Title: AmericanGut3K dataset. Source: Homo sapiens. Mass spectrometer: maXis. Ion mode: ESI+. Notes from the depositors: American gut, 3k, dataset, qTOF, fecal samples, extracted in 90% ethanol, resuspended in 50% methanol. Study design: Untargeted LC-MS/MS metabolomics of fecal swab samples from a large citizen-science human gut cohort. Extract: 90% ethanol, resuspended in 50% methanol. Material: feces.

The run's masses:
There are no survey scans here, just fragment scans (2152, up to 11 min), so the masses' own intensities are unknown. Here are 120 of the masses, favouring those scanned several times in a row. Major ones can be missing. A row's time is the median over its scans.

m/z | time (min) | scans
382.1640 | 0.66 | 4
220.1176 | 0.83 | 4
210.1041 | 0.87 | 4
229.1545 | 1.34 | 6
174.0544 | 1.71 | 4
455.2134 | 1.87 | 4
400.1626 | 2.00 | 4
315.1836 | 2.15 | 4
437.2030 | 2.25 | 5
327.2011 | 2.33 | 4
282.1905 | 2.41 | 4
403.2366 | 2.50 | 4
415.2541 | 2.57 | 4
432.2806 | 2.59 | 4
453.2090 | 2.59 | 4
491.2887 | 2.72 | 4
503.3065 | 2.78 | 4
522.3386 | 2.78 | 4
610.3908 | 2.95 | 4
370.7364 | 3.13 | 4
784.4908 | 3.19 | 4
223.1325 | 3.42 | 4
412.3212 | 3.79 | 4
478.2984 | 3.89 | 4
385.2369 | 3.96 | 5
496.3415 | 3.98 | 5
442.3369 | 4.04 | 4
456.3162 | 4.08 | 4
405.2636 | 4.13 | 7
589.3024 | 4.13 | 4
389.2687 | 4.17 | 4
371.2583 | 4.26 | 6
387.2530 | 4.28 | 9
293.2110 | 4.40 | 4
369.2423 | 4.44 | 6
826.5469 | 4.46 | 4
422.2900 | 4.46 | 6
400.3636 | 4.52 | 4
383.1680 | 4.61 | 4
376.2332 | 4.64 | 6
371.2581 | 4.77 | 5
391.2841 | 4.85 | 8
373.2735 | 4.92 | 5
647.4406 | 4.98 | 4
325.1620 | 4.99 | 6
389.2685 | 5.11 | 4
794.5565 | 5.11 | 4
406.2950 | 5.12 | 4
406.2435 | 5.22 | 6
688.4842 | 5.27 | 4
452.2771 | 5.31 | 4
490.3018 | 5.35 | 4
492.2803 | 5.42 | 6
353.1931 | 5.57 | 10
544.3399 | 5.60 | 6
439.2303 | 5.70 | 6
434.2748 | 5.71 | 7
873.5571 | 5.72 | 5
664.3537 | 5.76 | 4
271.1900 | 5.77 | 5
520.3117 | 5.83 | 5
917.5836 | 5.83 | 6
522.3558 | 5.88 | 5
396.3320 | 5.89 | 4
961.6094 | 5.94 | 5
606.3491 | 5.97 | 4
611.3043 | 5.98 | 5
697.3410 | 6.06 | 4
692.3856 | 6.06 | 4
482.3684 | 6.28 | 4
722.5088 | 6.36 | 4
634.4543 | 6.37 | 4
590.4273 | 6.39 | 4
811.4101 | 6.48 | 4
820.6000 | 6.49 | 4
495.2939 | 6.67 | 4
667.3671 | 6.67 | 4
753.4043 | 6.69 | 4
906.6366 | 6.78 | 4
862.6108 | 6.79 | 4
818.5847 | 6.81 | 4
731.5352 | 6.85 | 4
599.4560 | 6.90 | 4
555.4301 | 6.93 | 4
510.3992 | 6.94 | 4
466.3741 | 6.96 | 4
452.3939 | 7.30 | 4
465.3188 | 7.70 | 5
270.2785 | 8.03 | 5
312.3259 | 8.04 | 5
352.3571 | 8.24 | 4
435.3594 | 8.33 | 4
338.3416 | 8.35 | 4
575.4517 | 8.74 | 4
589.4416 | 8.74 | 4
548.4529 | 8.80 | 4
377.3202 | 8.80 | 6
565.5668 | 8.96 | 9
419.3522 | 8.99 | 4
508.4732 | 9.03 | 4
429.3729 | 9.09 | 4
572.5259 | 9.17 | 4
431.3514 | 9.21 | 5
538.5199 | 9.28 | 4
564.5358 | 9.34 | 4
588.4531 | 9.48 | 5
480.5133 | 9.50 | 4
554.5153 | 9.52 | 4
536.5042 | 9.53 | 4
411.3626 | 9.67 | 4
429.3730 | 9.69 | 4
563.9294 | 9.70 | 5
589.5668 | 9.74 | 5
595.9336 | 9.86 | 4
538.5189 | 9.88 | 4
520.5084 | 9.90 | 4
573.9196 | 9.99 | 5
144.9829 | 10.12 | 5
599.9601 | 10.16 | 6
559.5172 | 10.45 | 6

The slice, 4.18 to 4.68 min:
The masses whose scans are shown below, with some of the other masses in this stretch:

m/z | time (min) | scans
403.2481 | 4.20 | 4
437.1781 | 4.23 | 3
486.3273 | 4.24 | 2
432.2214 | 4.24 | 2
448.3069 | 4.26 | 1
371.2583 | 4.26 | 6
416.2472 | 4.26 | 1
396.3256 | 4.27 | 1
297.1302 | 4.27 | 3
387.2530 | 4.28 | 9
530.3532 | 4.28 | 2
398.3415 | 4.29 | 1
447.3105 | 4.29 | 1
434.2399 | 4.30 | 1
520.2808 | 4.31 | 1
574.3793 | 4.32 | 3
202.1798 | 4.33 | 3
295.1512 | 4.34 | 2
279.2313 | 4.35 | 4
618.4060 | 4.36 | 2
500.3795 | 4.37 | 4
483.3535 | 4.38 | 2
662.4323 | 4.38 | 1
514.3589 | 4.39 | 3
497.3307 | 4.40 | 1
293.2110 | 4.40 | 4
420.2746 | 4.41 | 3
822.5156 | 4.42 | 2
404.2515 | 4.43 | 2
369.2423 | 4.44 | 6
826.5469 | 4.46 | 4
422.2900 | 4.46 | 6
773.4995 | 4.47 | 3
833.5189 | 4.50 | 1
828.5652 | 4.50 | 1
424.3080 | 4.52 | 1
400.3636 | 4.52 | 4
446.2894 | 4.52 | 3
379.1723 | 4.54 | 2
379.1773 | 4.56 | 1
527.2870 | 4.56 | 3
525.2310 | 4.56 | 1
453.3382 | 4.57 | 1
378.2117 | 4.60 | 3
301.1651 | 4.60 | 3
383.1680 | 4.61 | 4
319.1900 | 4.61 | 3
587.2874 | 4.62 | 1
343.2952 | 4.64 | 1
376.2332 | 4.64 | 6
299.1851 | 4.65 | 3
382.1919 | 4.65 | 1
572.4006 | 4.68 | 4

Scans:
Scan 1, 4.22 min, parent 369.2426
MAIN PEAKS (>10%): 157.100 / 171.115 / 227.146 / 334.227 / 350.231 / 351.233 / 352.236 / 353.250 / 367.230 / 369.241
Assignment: Losses from the precursor: H2O to 351.233. Ion formula probably C24H33O3+.

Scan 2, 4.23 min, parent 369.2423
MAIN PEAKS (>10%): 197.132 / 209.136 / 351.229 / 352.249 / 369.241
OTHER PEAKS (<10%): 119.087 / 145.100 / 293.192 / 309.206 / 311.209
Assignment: Ion formula C24H33O3+; adduct and structure open.

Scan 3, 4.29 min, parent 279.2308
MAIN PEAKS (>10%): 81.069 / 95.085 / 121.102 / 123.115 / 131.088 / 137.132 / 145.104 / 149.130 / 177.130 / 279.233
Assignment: Small ions: 137.132 C10H17+, 95.085 C7H11+, 81.069 C6H9+. Formula: undetermined. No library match.

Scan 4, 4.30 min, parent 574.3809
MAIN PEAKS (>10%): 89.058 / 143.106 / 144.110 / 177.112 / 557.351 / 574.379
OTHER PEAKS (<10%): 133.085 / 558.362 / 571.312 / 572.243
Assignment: Losses from the precursor: NH3 to 557.351. Ion formula C26H56NO12+; adduct and structure open. A better scan would help confirm this.

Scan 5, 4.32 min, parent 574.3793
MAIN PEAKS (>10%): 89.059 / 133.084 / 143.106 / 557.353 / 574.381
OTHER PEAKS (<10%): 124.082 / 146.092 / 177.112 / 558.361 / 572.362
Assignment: Losses from the precursor: NH3 to 557.353. [M+NH4]+ of C26H52O12; best candidate, uncertain: CCCCCC(=O)OCCOCCOCCOCCOCCOCCOCCOCCOCCOCCO. Class: Fatty Acyls.
Candidates for C26H52O12 [M+NH4]+, with the chance of each:
CCCCCC(=O)OCCOCCOCCOCCOCCOCCOCCOCCOCCOCCO (0.67)
CCC(C)(C)C(=O)OCCOCCOCCOCCOCCOCCOCCOCCOCCOCCO (0.04)
not listed (0.29)

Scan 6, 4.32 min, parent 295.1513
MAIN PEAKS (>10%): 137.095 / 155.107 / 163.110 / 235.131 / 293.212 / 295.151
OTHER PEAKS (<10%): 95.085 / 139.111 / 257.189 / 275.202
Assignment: Losses from the precursor: C2H4O2 to 235.131. Ion formula probably C14H24NaO5+.

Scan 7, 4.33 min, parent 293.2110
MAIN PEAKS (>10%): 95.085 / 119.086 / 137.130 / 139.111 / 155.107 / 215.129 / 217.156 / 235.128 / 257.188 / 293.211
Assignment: Losses from the precursor: 2 H2O to 257.188. Ion formula C18H29O3+; adduct and structure open.

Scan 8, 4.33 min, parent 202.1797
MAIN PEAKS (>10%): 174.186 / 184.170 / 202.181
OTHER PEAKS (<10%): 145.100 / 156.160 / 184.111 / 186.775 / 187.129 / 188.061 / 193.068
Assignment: Losses from the precursor: H2O to 184.170. Ion C11H24NO2+, likely [M+H]+ of C11H23NO2; structure open.

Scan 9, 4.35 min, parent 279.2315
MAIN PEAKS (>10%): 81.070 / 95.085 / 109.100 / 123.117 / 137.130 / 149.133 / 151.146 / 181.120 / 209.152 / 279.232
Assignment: Ion formula C18H31O2+; adduct and structure open.

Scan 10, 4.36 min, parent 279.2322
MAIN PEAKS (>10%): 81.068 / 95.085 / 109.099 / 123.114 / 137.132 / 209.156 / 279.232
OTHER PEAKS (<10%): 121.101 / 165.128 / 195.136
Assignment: Ion formula C18H31O2+; adduct and structure open. A better scan would help confirm this.

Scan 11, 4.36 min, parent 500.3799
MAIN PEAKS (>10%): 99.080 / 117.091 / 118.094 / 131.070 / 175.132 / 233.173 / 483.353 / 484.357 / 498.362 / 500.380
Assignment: Losses from the precursor: NH3 to 483.353. Tentatively PPG (8), CC(O)COC(C)COC(C)COC(C)COC(C)COC(C)COC(C)COC(C)CO or a related isomer (C24H50O9, [M+NH4]+).
Candidates for C24H50O9 [M+NH4]+, with the chance of each:
PPG (8), CC(O)COC(C)COC(C)COC(C)COC(C)COC(C)COC(C)COC(C)CO (0.43)
not listed (0.57)

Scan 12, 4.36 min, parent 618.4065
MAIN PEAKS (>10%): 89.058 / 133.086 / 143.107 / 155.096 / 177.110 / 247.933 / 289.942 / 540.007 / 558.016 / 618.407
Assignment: Ion C28H60NO13+, likely [M+NH4]+ of C28H56O13; structure open.

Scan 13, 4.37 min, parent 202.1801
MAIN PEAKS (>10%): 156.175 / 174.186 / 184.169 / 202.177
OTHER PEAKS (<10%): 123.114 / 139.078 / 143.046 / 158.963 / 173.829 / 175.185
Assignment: Losses from the precursor: H2O to 184.169, CH2O2 to 156.175. Small ions: 156.175 C10H22N+. Formula: undetermined. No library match.

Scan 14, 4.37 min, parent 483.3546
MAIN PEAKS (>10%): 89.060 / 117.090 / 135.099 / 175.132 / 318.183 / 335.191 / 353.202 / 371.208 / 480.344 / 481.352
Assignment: Comes out with scan 11, and together they fit one molecule, C24H50O9, as [M+NH4]+ there and [M+H]+ here. The ion is then C24H51O9+.

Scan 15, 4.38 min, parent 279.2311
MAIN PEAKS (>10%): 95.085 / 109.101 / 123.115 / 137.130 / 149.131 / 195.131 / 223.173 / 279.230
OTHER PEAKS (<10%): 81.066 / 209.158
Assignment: Ion formula C18H31O2+; adduct and structure open.

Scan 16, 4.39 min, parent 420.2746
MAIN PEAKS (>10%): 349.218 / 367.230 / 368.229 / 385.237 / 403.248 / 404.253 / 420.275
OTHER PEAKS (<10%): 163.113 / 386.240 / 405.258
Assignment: Losses from the precursor: NH3 to 403.248, H2O + NH3 to 385.237. Ion C24H38NO5+, likely [M+NH4]+ of C24H34O5; structure open. A better scan would help confirm this.

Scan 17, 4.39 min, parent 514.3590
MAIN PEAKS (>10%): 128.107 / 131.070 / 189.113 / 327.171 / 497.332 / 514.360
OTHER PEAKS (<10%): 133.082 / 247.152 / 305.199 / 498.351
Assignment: Losses from the precursor: NH3 to 497.332. Ion formula probably C24H52NO10+. A better scan would help confirm this.

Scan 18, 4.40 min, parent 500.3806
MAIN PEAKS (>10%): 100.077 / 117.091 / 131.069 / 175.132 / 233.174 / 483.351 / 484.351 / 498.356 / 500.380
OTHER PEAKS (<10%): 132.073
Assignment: Tentatively PPG (8), CC(O)COC(C)COC(C)COC(C)COC(C)COC(C)COC(C)COC(C)CO or a related isomer (C24H50O9, [M+NH4]+).
Candidates for C24H50O9 [M+NH4]+, with the chance of each:
PPG (8), CC(O)COC(C)COC(C)COC(C)COC(C)COC(C)COC(C)COC(C)CO (0.43)
not listed (0.57)

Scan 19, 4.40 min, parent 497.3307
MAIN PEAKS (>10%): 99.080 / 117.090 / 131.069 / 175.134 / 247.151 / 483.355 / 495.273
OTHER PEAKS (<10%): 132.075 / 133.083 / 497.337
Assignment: Ion formula probably C24H49O10+.
Candidates for C24H48O10 [M+H]+, with the chance of each:
CC(O)COC(C)COC(C)COC(C)COC(C)COC(C)COC(C)COCCC(=O)O (0.15)
CC(O)COC(C)COC(C)COC(C)C(=O)OC(C)COC(C)COC(C)COC(C)CO (0.07)
not listed (0.78)

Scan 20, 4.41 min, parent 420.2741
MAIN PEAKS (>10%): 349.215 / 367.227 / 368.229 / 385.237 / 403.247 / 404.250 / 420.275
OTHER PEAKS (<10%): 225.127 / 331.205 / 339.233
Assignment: Ion formula C24H38NO5+; adduct and structure open. Class: Steroids and steroid derivatives.

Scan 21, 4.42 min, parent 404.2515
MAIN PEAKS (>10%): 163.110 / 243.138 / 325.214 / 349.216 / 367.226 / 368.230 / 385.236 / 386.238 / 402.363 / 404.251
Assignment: [M+H]+ of C24H34O5; probably Dehydrocholic acid, CC(CCC(=O)O)C1CCC2C3C(=O)CC4CC(=O)CCC4(C)C3CC(=O)C12C or a near isomer. Class: Steroids and steroid derivatives. What was isolated is the M+1 isotope of that ion.

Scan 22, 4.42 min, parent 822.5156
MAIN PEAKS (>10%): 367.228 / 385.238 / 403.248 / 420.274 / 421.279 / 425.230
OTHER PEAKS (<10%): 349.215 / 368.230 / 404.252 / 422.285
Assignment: Appears at about the same time as scan 16, and the two masses fit one molecule, C24H34O5, as [M+NH4]+ there and [2M+NH4]+ here. Tentatively Dehydrocholic acid, CC(CCC(=O)O)C1CCC2C3C(=O)CC4CC(=O)CCC4(C)C3CC(=O)C12C or a related isomer (C24H34O5, [2M+NH4]+). This ion alone may not settle the call.

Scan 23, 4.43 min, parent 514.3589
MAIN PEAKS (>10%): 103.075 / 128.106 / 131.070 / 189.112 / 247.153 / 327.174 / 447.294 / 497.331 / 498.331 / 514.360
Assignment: Losses from the precursor: NH3 to 497.331. Ion formula probably C24H52NO10+. A better scan would help confirm this.

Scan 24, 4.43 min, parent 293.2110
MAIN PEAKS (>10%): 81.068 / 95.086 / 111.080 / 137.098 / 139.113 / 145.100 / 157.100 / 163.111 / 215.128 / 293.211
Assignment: Ion formula C18H29O3+; adduct and structure open. A better scan would help confirm this.

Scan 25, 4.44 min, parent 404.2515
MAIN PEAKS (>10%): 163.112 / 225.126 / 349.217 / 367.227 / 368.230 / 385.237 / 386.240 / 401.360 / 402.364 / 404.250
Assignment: Ion formula C24H35O5+; adduct and structure open. What was isolated is the M+1 isotope of that ion.

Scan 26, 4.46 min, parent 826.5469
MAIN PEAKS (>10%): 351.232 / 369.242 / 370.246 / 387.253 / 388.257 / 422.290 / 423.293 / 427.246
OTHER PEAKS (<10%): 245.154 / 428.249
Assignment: Tentatively 3a-7,12-diketo-cholanic-acid, CC(CCC(=O)O)C1CCC2C3C(=O)CC4CC(O)CCC4(C)C3CC(=O)C12C or a related isomer (C24H36O5, [2M+NH4]+). Class: Steroids and steroid derivatives. This ion alone may not settle the call.

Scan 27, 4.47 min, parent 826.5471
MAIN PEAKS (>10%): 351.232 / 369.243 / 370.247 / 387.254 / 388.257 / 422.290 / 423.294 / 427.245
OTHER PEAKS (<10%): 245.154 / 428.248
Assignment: Tentatively 3a-7,12-diketo-cholanic-acid, CC(CCC(=O)O)C1CCC2C3C(=O)CC4CC(O)CCC4(C)C3CC(=O)C12C or a related isomer (C24H36O5, [2M+NH4]+). Class: Steroids and steroid derivatives. This ion alone may not settle the call.

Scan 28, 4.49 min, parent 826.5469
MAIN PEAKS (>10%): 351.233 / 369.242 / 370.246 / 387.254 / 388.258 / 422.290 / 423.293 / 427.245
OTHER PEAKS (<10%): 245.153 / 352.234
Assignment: Ion formula probably C48H76NO10+. This ion alone may not settle the call.

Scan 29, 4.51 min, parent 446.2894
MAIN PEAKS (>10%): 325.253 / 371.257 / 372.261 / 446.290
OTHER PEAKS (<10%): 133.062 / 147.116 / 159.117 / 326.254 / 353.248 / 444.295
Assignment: Losses from the precursor: C2H5NO2 to 371.257. Ion formula probably C26H40NO5+.

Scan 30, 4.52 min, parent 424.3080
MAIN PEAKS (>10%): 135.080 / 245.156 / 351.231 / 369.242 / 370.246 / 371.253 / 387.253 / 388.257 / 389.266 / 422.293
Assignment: Ion formula probably C24H42NO5+. A better scan would help confirm this. Some main peaks are unassigned, so the spectrum may be mixed.

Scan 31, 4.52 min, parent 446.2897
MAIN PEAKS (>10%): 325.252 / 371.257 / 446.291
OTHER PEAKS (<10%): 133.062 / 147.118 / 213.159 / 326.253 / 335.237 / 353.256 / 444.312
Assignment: Losses from the precursor: C2H5NO2 to 371.257. Ion formula probably C26H40NO5+.

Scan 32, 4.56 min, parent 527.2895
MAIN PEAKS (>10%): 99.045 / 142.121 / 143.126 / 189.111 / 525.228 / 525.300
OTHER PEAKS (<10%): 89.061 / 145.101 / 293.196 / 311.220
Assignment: Small ions: 145.101 C11H13+, 99.045 C5H7O2+. Formula: undetermined. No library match.

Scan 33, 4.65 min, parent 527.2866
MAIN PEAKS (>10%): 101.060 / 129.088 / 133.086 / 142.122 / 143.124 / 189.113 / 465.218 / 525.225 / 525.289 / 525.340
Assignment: Small ions: 133.086 C6H13O3+. Formula: undetermined. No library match.

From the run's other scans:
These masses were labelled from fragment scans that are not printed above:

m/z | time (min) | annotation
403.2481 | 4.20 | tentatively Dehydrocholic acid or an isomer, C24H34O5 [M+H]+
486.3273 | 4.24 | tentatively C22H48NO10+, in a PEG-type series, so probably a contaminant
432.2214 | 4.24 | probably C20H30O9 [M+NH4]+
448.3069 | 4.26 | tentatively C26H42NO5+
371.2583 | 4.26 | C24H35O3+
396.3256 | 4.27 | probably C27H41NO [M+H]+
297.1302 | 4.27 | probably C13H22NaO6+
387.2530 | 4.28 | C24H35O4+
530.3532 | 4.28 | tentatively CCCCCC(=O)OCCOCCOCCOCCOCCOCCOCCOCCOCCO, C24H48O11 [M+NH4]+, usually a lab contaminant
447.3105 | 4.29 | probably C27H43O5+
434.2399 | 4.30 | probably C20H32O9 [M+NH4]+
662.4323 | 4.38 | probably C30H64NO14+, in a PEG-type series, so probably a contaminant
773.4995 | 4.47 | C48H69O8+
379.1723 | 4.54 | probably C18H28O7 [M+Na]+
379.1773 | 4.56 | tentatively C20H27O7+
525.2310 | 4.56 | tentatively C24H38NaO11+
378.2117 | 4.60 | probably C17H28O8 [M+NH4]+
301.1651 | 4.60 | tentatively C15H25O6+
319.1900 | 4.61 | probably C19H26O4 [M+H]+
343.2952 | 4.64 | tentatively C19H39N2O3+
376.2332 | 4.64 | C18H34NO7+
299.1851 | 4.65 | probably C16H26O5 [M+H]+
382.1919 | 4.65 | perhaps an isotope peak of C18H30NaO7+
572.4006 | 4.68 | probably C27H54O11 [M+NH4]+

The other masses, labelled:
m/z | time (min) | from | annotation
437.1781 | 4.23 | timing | probably [M+Na]+ of the molecule that gives 432.2214 (C20H30O9)
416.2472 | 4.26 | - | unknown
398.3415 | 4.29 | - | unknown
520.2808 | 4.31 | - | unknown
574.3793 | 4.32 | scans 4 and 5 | tentatively CCCCCC(=O)OCCOCCOCCOCCOCCOCCOCCOCCOCCOCCO, C26H52O12 [M+NH4]+, usually a lab contaminant
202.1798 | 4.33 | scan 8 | probably C11H23NO2 [M+H]+
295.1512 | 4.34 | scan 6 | tentatively C14H24NaO5+
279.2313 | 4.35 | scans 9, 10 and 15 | probably C18H31O2+
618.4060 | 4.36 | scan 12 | probably C28H56O13 [M+NH4]+, in a PEG-type series, so probably a contaminant
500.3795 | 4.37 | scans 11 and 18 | tentatively PPG (8) or an isomer, C24H50O9 [M+NH4]+, usually a lab contaminant
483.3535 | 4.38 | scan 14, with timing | probably [M+H]+ of the molecule that gives 500.3795 (tentatively PPG (8) or an isomer), usually a lab contaminant
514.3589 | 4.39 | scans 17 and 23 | tentatively C24H52NO10+
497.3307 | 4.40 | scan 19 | tentatively C24H49O10+
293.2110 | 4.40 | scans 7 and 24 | probably C18H29O3+
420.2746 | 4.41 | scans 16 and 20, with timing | probably [M+NH4]+ of the molecule that gives 822.5156 (tentatively Dehydrocholic acid or an isomer)
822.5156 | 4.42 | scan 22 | tentatively Dehydrocholic acid or an isomer, C24H34O5 [2M+NH4]+
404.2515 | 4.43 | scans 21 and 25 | perhaps an isotope peak of C24H35O5+
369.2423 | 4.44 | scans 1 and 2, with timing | probably [M+H-2H2O]+ of the molecule that gives 826.5469 (tentatively 3a-7,12-diketo-cholanic-acid or an isomer)
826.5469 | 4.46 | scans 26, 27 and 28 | tentatively 3a-7,12-diketo-cholanic-acid or an isomer, C24H36O5 [2M+NH4]+
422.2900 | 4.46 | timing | probably [M+NH4]+ of the molecule that gives 826.5469 (tentatively 3a-7,12-diketo-cholanic-acid or an isomer)
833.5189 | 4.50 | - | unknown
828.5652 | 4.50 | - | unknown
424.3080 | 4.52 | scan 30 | tentatively C24H42NO5+ (the spectrum may be mixed)
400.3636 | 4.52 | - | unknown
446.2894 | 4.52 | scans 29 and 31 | tentatively C26H40NO5+
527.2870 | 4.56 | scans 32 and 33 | unknown
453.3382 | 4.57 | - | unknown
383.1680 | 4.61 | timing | probably [M+Na]+ of the molecule that gives 378.2117 (C17H28O8)
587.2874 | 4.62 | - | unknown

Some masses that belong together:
- At 4.24 min, 2 masses probably come from one molecule, C20H30O9: 432.2214 [M+NH4]+ and 437.1781 [M+Na]+.
- At 4.37 min, 2 masses probably come from one molecule, tentatively PPG (8) or an isomer (C24H50O9), usually a lab contaminant: 500.3795 [M+NH4]+ and 483.3535 [M+H]+.
- At 4.42 min, 2 masses probably come from one molecule, tentatively Dehydrocholic acid or an isomer (C24H34O5): 822.5156 [2M+NH4]+ and 420.2746 [M+NH4]+.
- At 4.46 min, 3 masses probably come from one molecule, tentatively 3a-7,12-diketo-cholanic-acid or an isomer (C24H36O5): 826.5469 [2M+NH4]+, 422.2900 [M+NH4]+ and 369.2423 [M+H-2H2O]+.
- At 4.60 min, 2 masses probably come from one molecule, C17H28O8: 378.2117 [M+NH4]+ and 383.1680 [M+Na]+.